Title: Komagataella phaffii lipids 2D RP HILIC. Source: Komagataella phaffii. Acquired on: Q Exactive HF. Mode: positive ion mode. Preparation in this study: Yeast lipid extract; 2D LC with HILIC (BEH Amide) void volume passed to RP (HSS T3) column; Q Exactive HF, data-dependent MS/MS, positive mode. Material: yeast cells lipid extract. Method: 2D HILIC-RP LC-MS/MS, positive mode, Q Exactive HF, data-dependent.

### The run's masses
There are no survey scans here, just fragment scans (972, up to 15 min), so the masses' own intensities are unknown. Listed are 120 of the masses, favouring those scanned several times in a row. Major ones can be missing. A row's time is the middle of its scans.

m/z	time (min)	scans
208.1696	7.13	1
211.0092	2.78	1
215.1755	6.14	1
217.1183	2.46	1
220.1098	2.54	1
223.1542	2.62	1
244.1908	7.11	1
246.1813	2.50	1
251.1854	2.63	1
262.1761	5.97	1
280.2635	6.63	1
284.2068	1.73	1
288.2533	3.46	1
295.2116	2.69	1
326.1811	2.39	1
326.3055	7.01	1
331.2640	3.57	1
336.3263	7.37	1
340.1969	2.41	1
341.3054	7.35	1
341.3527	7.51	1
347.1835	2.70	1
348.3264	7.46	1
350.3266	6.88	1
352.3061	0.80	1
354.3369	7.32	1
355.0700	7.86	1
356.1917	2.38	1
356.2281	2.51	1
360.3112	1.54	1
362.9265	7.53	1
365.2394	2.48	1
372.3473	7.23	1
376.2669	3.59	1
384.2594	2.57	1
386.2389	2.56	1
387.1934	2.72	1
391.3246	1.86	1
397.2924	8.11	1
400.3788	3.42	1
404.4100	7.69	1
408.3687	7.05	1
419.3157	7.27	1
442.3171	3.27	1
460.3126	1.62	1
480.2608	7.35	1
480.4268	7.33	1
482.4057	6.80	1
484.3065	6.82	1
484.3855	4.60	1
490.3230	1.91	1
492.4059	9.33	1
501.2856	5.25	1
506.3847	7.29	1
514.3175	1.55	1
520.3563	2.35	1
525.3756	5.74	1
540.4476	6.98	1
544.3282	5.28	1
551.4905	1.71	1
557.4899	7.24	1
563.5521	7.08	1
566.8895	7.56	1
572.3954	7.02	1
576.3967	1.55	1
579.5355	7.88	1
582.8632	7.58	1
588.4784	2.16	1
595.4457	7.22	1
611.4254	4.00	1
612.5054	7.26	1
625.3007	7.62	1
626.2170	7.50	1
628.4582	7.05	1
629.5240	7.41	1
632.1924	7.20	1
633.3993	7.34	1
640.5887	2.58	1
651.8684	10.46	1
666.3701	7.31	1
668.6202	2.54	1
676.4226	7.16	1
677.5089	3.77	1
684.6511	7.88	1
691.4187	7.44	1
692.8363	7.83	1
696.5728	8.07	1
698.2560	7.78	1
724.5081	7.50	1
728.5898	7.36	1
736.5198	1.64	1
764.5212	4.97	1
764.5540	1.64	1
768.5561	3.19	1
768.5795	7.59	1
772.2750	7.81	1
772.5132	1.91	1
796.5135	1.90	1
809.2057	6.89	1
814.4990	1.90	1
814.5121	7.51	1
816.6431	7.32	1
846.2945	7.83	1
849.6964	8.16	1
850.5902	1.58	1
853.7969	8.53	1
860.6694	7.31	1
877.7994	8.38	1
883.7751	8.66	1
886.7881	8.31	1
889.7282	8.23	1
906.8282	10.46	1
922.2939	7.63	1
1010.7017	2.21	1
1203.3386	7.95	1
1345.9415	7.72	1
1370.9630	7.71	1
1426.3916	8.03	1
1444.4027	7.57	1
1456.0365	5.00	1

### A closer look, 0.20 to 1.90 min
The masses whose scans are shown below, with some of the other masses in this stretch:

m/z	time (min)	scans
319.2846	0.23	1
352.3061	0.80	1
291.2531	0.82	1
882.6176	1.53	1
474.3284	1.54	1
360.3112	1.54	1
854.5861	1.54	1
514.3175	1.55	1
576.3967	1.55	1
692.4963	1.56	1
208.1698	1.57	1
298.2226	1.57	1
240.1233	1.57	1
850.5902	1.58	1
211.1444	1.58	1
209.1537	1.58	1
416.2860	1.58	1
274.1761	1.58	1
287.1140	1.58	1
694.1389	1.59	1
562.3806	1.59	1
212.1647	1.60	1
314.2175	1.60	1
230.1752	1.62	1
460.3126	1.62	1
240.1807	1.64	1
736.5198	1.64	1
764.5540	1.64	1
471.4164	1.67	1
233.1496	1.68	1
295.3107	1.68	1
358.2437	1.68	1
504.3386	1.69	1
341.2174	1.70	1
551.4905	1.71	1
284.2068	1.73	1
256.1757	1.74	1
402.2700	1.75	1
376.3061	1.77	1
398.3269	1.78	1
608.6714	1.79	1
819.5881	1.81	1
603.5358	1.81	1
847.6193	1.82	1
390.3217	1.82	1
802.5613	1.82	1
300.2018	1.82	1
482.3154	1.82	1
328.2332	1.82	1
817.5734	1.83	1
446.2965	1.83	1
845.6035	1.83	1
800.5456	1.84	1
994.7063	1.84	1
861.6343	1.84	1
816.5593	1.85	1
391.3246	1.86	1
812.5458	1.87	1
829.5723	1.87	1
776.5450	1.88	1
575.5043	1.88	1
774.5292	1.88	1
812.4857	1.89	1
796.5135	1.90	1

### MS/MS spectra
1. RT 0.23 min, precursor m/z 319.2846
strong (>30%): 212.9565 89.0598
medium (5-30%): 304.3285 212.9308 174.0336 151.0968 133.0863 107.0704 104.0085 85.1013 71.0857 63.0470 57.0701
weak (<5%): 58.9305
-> Tentatively Triethylene Glycol Monododecyl Ether, CCCCCCCCCCCCOCCOCCOCCO or a related isomer (C18H38O4, [M+H]+).
Peak assignments: m/z 151.0968 C6H15O4+; m/z 107.0704 C4H11O3+; m/z 85.1013 C6H13+; m/z 71.0857 C5H11+; m/z 57.0701 C4H9+

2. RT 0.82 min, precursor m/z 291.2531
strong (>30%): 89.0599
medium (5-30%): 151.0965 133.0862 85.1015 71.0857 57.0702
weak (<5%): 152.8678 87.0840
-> [M+H]+ of C16H34O4; probably 2-[2-(2-decoxyethoxy)ethoxy]ethanol, CCCCCCCCCCOCCOCCOCCO or a near isomer. Likely class: Organooxygen compounds.
Peak assignments: m/z 151.0965 C6H15O4+; m/z 85.1015 C6H13+; m/z 71.0857 C5H11+; m/z 57.0702 C4H9+

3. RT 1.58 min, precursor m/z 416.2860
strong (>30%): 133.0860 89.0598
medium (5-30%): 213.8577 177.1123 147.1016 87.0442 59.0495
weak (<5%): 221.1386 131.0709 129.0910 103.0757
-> C18H42NO9+; most likely C18H38O9 as [M+NH4]+. No structure assigned. Likely class: Organooxygen compounds.
Peak assignments: m/z 177.1123 C8H17O4+; m/z 147.1016 C7H15O3+; m/z 133.0860 C6H13O3+; m/z 89.0598 C4H9O2+; m/z 87.0442 C4H7O2+; m/z 59.0495 C3H7O+
Candidates for C18H38O9 [M+NH4]+, with the chance of each: CC(O)COC(C)COCCOCCOCCOCCOCCOCCO (in silico), p=13%; COCCOCCOCCOCCOCCOCCOCCOCCCO, p=5%; COCCOCCOCCOCCOCCOCCOCCOCCOC, p=5%; CC(CO)OCC(C)OCCOCCOCCOCCOCCOCCO (in silico), p=3%; none of these, p=74%

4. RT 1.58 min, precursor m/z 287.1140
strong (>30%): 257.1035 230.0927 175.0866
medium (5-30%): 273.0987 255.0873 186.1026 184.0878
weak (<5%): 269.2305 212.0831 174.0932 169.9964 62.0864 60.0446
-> Formula C14H14N4O3 ([M+H]+), rings plus double bonds: 10. No structure assigned.
Peak assignments: m/z 273.0987 C13H13N4O3+; m/z 257.1035 C13H13N4O2+; m/z 255.0873 C13H11N4O2+; m/z 230.0927 C12H12N3O2+; m/z 186.1026 C11H12N3+; m/z 184.0878 C11H10N3+; m/z 175.0866 C10H11N2O+; m/z 60.0446 C2H6NO+

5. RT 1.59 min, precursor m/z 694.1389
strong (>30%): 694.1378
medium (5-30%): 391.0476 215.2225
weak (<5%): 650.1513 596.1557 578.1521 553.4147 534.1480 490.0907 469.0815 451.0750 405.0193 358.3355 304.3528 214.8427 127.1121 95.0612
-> Neutral losses: CO2 to 650.1513. Low-mass fragments fit 127.1121 C8H15O+, 95.0612 C5H7N2+.

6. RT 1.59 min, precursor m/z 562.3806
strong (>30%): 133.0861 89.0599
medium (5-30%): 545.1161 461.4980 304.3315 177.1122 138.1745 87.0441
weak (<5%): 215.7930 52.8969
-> C25H56NO12+; most likely C25H52O12 as [M+NH4]+. No structure assigned. Likely class: Organooxygen compounds.
Peak assignments: m/z 177.1122 C8H17O4+; m/z 133.0861 C6H13O3+; m/z 89.0599 C4H9O2+; m/z 87.0441 C4H7O2+
Candidates for C25H52O12 [M+NH4]+, with the chance of each: CC(C)OCCOCCOCCOCCOCCOCCOCCOCCOCCOCCOCCO, p=6%; CCOCCOCCOCCOCCOCCOCCOCCOCCOCCOCCOCCOC, p=5%; CC(COCCOCCOCCOCCOCCO)OCC(C)OCC(C)OCCOCCOCCO (in silico), p=4%; none of these, p=85%

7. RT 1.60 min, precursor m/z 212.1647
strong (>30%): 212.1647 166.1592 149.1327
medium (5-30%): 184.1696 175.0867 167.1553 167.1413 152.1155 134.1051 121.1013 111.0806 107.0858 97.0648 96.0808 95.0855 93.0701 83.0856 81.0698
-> Composition C12H22NO2+; not identified further.
Peak assignments: m/z 212.1647 C12H22NO2+ precursor; m/z 184.1696 C11H22NO+; m/z 166.1592 C11H20N+; m/z 149.1327 C11H17+; m/z 121.1013 C9H13+; m/z 111.0806 C7H11O+; m/z 107.0858 C8H11+; m/z 97.0648 C6H9O+; m/z 96.0808 C6H10N+; m/z 95.0855 C7H11+; m/z 93.0701 C7H9+; m/z 83.0856 C6H11+; m/z 81.0698 C6H9+

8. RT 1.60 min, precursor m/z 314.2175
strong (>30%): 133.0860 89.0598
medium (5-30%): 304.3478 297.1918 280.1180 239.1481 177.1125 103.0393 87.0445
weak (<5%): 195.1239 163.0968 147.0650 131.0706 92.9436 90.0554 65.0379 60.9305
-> C13H32NO7+; most likely C13H28O7 as [M+NH4]+. No structure assigned. Likely class: Organooxygen compounds.
Peak assignments: m/z 297.1918 C13H29O7+; m/z 239.1481 C10H23O6+; m/z 195.1239 C8H19O5+; m/z 163.0968 C7H15O4+; m/z 133.0860 C6H13O3+; m/z 103.0393 C4H7O3+; m/z 89.0598 C4H9O2+; m/z 87.0445 C4H7O2+

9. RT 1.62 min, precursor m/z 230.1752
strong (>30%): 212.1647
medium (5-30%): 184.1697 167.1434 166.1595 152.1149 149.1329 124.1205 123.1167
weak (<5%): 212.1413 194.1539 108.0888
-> C12H24NO3+; most likely C12H23NO3 as [M+H]+. No structure assigned. Likely class: Fatty Acyls.
Peak assignments: m/z 212.1647 C12H22NO2+; m/z 194.1539 C12H20NO+; m/z 184.1697 C11H22NO+; m/z 167.1434 C11H19O+; m/z 166.1595 C11H20N+; m/z 149.1329 C11H17+; m/z 123.1167 C9H15+
Candidates for C12H23NO3 [M+H]+, with the chance of each: 12-amino-12-oxododecanoic acid, NC(=O)CCCCCCCCCCC(=O)O (in silico), p=21%; none of these, p=79%

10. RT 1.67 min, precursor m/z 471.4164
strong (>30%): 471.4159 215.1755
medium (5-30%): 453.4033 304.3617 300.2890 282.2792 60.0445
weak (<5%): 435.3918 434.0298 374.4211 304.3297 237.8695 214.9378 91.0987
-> Tentative composition C27H55N2O4+.
Peak assignments: m/z 471.4159 C27H55N2O4+ precursor; m/z 453.4033 C27H53N2O3+; m/z 300.2890 C18H38NO2+; m/z 282.2792 C18H36NO+; m/z 215.1755 C11H23N2O2+; m/z 60.0445 C2H6NO+

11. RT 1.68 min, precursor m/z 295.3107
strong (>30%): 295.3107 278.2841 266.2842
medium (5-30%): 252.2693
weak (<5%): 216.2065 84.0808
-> Composition C19H39N2+; not identified further.
Peak assignments: m/z 295.3107 C19H39N2+ precursor; m/z 278.2841 C19H36N+; m/z 266.2842 C18H36N+; m/z 252.2693 C17H34N+; m/z 84.0808 C5H10N+

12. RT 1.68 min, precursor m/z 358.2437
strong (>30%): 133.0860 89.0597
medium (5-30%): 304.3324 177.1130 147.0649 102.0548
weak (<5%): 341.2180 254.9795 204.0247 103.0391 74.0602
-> C15H36NO8+; most likely C15H32O8 as [M+NH4]+. No structure assigned. Likely class: Organooxygen compounds.
Peak assignments: m/z 341.2180 C15H33O8+; m/z 177.1130 C8H17O4+; m/z 147.0649 C6H11O4+; m/z 133.0860 C6H13O3+; m/z 89.0597 C4H9O2+

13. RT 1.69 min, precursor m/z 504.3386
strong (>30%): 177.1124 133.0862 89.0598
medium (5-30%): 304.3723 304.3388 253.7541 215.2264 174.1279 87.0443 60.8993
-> Composition C22H50NO11+; not identified further.
Peak assignments: m/z 177.1124 C8H17O4+; m/z 174.1279 C12H16N+; m/z 133.0862 C6H13O3+; m/z 89.0598 C4H9O2+; m/z 87.0443 C4H7O2+

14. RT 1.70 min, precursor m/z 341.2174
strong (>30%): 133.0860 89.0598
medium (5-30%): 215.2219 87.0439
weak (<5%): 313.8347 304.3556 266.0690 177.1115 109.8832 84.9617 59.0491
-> Appears at about the same time as scan 12, and the two masses fit one molecule, C15H32O8, as [M+NH4]+ there and [M+H]+ here. That would make the ion C15H33O8+.
Peak assignments: m/z 177.1115 C8H17O4+; m/z 133.0860 C6H13O3+; m/z 89.0598 C4H9O2+; m/z 87.0439 C4H7O2+
Candidates for C15H32O8 [M+H]+, with the chance of each: CC(O)COCCOCCOCCOCCOCCOCCO, p=26%; COCCOCCOCCOCCOCCOCCOCCO, p=21%; OCCCOCCOCCOCCOCCOCCOCCO, p=10%; CC(CO)OCCOCCOCCOCCOCCOCCO (in silico), p=8%; none of these, p=35%

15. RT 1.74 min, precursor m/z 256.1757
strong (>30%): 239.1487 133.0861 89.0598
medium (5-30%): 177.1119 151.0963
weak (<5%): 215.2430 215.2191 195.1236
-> [M+NH4]+ of C10H22O6: pentaethylene glycol, OCCOCCOCCOCCOCCO. Likely class: Organooxygen compounds.
Peak assignments: m/z 239.1487 C10H23O6+; m/z 177.1119 C8H17O4+ (piece *CCOCCOCCOCCO); m/z 151.0963 C6H15O4+ (piece *OCCOCCOCCO); m/z 133.0861 C6H13O3+ (piece *CCOCCOCCO); m/z 89.0598 C4H9O2+ (piece *CCOCCO)
Candidates for C10H22O6 [M+NH4]+, with the chance of each: pentaethylene glycol, OCCOCCOCCOCCOCCO, p=91%; none of these, p=9%

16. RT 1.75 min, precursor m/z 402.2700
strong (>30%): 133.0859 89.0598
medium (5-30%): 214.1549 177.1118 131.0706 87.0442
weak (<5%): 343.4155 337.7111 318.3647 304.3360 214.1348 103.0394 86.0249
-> C17H40NO9+; most likely C17H36O9 as [M+NH4]+. No structure assigned. Likely class: Organooxygen compounds.
Peak assignments: m/z 177.1118 C8H17O4+; m/z 133.0859 C6H13O3+; m/z 131.0706 C6H11O3+; m/z 103.0394 C4H7O3+; m/z 89.0598 C4H9O2+; m/z 87.0442 C4H7O2+
Candidates for C17H36O9 [M+NH4]+, with the chance of each: COCCOCCOCCOCCOCCOCCOCCOCCO, p=23%; OCCOCCOCCOCCCOCCOCCOCCOCCO (in silico), p=6%; OCCOCCOCCCOCCOCCOCCOCCOCCO (in silico), p=3%; none of these, p=68%

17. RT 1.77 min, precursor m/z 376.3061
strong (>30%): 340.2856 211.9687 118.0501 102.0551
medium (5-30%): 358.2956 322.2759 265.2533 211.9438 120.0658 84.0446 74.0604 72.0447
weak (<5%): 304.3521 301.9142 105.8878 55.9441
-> C20H42NO5+; most likely C20H41NO5 as [M+H]+. No structure assigned.
Peak assignments: m/z 358.2956 C20H40NO4+; m/z 340.2856 C20H38NO3+; m/z 322.2759 C20H36NO2+; m/z 265.2533 C18H33O+; m/z 120.0658 C4H10NO3+; m/z 118.0501 C4H8NO3+; m/z 102.0551 C4H8NO2+; m/z 84.0446 C4H6NO+; m/z 74.0604 C3H8NO+; m/z 72.0447 C3H6NO+

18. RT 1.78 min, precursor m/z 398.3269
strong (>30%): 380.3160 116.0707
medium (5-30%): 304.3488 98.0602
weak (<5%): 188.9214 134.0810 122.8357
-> Composition C23H44NO4+; not identified further.
Peak assignments: m/z 380.3160 C23H42NO3+; m/z 116.0707 C5H10NO2+; m/z 98.0602 C5H8NO+

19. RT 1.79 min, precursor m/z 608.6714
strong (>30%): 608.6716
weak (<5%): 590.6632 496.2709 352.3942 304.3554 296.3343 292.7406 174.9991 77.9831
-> Tentative composition C41H86NO+.

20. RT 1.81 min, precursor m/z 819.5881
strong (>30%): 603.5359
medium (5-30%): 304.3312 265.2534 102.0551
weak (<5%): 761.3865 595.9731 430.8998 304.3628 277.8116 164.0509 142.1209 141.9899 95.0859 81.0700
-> Tentatively the lipid PS 37:2 (C43H80NO10P, [M+NH4]+). Another ion of the same compound would help confirm this.
Peak assignments: m/z 265.2534 C18H33O+; m/z 102.0551 C4H8NO2+; m/z 95.0859 C7H11+

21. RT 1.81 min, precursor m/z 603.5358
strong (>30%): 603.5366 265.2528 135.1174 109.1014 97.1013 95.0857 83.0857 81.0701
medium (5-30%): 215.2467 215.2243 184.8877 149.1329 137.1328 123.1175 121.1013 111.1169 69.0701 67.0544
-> Composition C39H71O4+; not identified further. Likely class: Glycerolipids.
Peak assignments: m/z 603.5366 C39H71O4+ precursor; m/z 265.2528 C18H33O+; m/z 149.1329 C11H17+; m/z 137.1328 C10H17+; m/z 135.1174 C10H15+; m/z 123.1175 C9H15+; m/z 121.1013 C9H13+; m/z 111.1169 C8H15+; m/z 109.1014 C8H13+; m/z 97.1013 C7H13+; m/z 95.0857 C7H11+; m/z 83.0857 C6H11+; m/z 81.0701 C6H9+; m/z 69.0701 C5H9+; m/z 67.0544 C5H7+

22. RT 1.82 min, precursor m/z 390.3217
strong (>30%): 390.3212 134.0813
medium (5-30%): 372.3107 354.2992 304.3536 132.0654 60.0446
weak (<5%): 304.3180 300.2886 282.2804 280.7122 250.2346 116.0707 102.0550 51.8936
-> C21H44NO5+; most likely C21H43NO5 as [M+H]+. No structure assigned.
Peak assignments: m/z 390.3212 C21H44NO5+ precursor; m/z 372.3107 C21H42NO4+; m/z 354.2992 C21H40NO3+; m/z 134.0813 C5H12NO3+; m/z 132.0654 C5H10NO3+; m/z 116.0707 C5H10NO2+; m/z 60.0446 C2H6NO+

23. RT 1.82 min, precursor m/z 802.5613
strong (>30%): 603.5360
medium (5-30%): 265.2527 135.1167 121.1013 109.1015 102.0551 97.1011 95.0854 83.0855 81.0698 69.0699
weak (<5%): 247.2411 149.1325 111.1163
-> Elutes with scan 20, and the two masses fit one molecule, C43H80NO10P, as [M+NH4]+ there and [M+H]+ here. The ion is then C43H81NO10P+.
Peak assignments: m/z 603.5360 C39H71O4+; m/z 265.2527 C18H33O+; m/z 135.1167 C10H15+; m/z 121.1013 C9H13+; m/z 109.1015 C8H13+; m/z 102.0551 C4H8NO2+; m/z 97.1011 C7H13+; m/z 95.0854 C7H11+; m/z 83.0855 C6H11+; m/z 81.0698 C6H9+; m/z 69.0699 C5H9+
Candidates for C43H80NO10P [M+H]+, with the chance of each: CCCCCCCCC=CCCCCCCCC(=O)OCC(COP(=O)(O)OC(C)C(N)C(=O)O)OC(=O)CCCCCCCC=CCCCCCCCC, p=14%; CCCCCCCCC=CCCCCCCCC(=O)OCC(COP(=O)(O)OCCNCC(=O)O)OC(=O)CCCCCCCC=CCCCCCCCC (in silico), p=9%; CCCCCCCCC=CCCCCCCCC(=O)OCC(COP(=O)(O)OCC(N)C(=O)OC)OC(=O)CCCCCCCC=CCCCCCCCC, p=4%; none of these, p=73%

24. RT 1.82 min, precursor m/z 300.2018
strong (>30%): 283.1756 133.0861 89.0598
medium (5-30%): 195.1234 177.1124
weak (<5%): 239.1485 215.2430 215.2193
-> [M+NH4]+ of C12H26O7: Hexaethylene glycol, OCCOCCOCCOCCOCCOCCO. Likely class: Organooxygen compounds.
Peak assignments: m/z 283.1756 C12H27O7+; m/z 195.1234 C8H19O5+ (piece *OCCOCCOCCOCCO); m/z 133.0861 C6H13O3+ (piece *CCOCCOCCO); m/z 89.0598 C4H9O2+ (piece *CCOCCO)
Candidates for C12H26O7 [M+NH4]+, with the chance of each: Hexaethylene glycol, OCCOCCOCCOCCOCCOCCO, p=94%; none of these, p=6%

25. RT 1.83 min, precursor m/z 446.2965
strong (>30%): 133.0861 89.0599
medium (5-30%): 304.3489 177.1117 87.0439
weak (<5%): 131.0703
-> C19H44NO10+; most likely C19H40O10 as [M+NH4]+. No structure assigned. Likely class: Organooxygen compounds.
Peak assignments: m/z 177.1117 C8H17O4+; m/z 133.0861 C6H13O3+; m/z 89.0599 C4H9O2+; m/z 87.0439 C4H7O2+
Candidates for C19H40O10 [M+NH4]+, with the chance of each: CC(O)COCCOCCOCCOCCOCCOCCOCCOCCO, p=27%; CC(CO)OCCOCCOCCOCCOCCOCCOCCOCCO (in silico), p=9%; nonaethylene glycol monomethyl ether, COCCOCCOCCOCCOCCOCCOCCOCCOCCO, p=7%; OCCCOCCOCCOCCOCCOCCOCCOCCOCCO (in silico), p=4%; none of these, p=53%

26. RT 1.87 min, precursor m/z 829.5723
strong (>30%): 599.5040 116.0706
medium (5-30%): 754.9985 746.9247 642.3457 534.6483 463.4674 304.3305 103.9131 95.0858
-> Low-mass fragments fit 116.0706 C5H10NO2+, 95.0858 C7H11+.

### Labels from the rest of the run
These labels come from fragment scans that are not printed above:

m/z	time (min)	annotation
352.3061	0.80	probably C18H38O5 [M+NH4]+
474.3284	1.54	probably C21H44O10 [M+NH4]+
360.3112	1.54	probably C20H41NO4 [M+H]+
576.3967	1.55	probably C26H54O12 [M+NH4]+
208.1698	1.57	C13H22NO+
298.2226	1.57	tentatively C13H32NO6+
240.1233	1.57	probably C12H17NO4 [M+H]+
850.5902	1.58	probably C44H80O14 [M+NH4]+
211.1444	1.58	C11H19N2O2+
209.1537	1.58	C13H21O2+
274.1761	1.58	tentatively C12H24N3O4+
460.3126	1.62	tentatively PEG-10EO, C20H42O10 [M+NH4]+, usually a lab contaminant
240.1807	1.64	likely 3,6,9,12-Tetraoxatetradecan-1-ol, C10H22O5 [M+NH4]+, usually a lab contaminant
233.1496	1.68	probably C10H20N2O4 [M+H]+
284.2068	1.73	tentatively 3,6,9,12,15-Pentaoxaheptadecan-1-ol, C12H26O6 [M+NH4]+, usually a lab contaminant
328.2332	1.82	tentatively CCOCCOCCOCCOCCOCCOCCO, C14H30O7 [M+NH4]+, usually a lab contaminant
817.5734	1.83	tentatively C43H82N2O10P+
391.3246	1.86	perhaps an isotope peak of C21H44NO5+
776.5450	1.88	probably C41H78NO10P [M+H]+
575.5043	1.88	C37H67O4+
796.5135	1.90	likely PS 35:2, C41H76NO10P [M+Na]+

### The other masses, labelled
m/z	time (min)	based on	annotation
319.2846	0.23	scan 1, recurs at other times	tentatively Triethylene Glycol Monododecyl Ether or an isomer, C18H38O4 [M+H]+, usually a lab contaminant (perhaps background, or a peak's tail)
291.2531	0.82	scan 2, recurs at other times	likely 2-[2-(2-decoxyethoxy)ethoxy]ethanol or an isomer, C16H34O4 [M+H]+, usually a lab contaminant (perhaps background, or a peak's tail)
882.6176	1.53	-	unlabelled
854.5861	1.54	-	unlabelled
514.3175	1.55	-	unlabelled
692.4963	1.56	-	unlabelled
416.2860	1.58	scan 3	probably C18H38O9 [M+NH4]+, in a PEG-type series, so probably a contaminant
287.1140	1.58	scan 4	probably C14H14N4O3 [M+H]+
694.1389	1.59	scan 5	unlabelled
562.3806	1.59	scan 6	probably C25H52O12 [M+NH4]+
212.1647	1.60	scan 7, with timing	probably [M+H-H2O]+ of the molecule that gives 230.1752 (C12H23NO3)
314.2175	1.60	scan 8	probably C13H28O7 [M+NH4]+, in a PEG-type series, so probably a contaminant
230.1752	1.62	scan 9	probably C12H23NO3 [M+H]+
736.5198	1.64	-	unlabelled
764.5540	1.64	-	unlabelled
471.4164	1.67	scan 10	tentatively C27H55N2O4+
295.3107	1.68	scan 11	C19H39N2+
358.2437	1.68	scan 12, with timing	probably [M+NH4]+ of the molecule that gives 341.2174 (C15H32O8)
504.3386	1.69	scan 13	C22H50NO11+, in a PEG-type series, so probably a contaminant
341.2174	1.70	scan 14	probably C15H32O8 [M+H]+
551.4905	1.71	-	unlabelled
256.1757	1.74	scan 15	pentaethylene glycol, C10H22O6 [M+NH4]+, usually a lab contaminant
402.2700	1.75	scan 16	probably C17H36O9 [M+NH4]+, in a PEG-type series, so probably a contaminant
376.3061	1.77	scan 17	probably C20H41NO5 [M+H]+
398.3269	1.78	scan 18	C23H44NO4+
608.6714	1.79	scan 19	tentatively C41H86NO+
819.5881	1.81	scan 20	tentatively PS 37:2, C43H80NO10P [M+NH4]+
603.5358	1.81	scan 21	C39H71O4+
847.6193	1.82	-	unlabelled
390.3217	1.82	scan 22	probably C21H43NO5 [M+H]+
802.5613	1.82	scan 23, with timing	probably [M+H]+ of the molecule that gives 819.5881 (tentatively PS 37:2)
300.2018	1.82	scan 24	Hexaethylene glycol, C12H26O7 [M+NH4]+, usually a lab contaminant
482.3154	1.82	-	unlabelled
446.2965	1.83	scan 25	probably C19H40O10 [M+NH4]+, in a PEG-type series, so probably a contaminant
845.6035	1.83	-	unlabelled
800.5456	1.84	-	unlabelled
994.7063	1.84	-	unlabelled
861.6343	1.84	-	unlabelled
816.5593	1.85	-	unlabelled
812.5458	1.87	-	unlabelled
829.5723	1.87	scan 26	unlabelled
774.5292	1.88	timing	probably [M+H]+ of the molecule that gives 796.5135 (likely PS 35:2)
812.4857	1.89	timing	probably [M+K]+ of the molecule that gives 796.5135 (likely PS 35:2)

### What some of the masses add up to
- At 1.62 min, 2 masses probably come from one molecule, C12H23NO3: 230.1752 [M+H]+ and 212.1647 [M+H-H2O]+.
- At 1.70 min, 2 masses probably come from one molecule, C15H32O8: 341.2174 [M+H]+ and 358.2437 [M+NH4]+.
- At 1.81 min, 2 masses probably come from one molecule, tentatively PS 37:2 (C43H80NO10P): 819.5881 [M+NH4]+ and 802.5613 [M+H]+.
- At 1.90 min, 3 masses probably come from one molecule, likely PS 35:2 (C41H76NO10P): 796.5135 [M+Na]+, 774.5292 [M+H]+ and 812.4857 [M+K]+.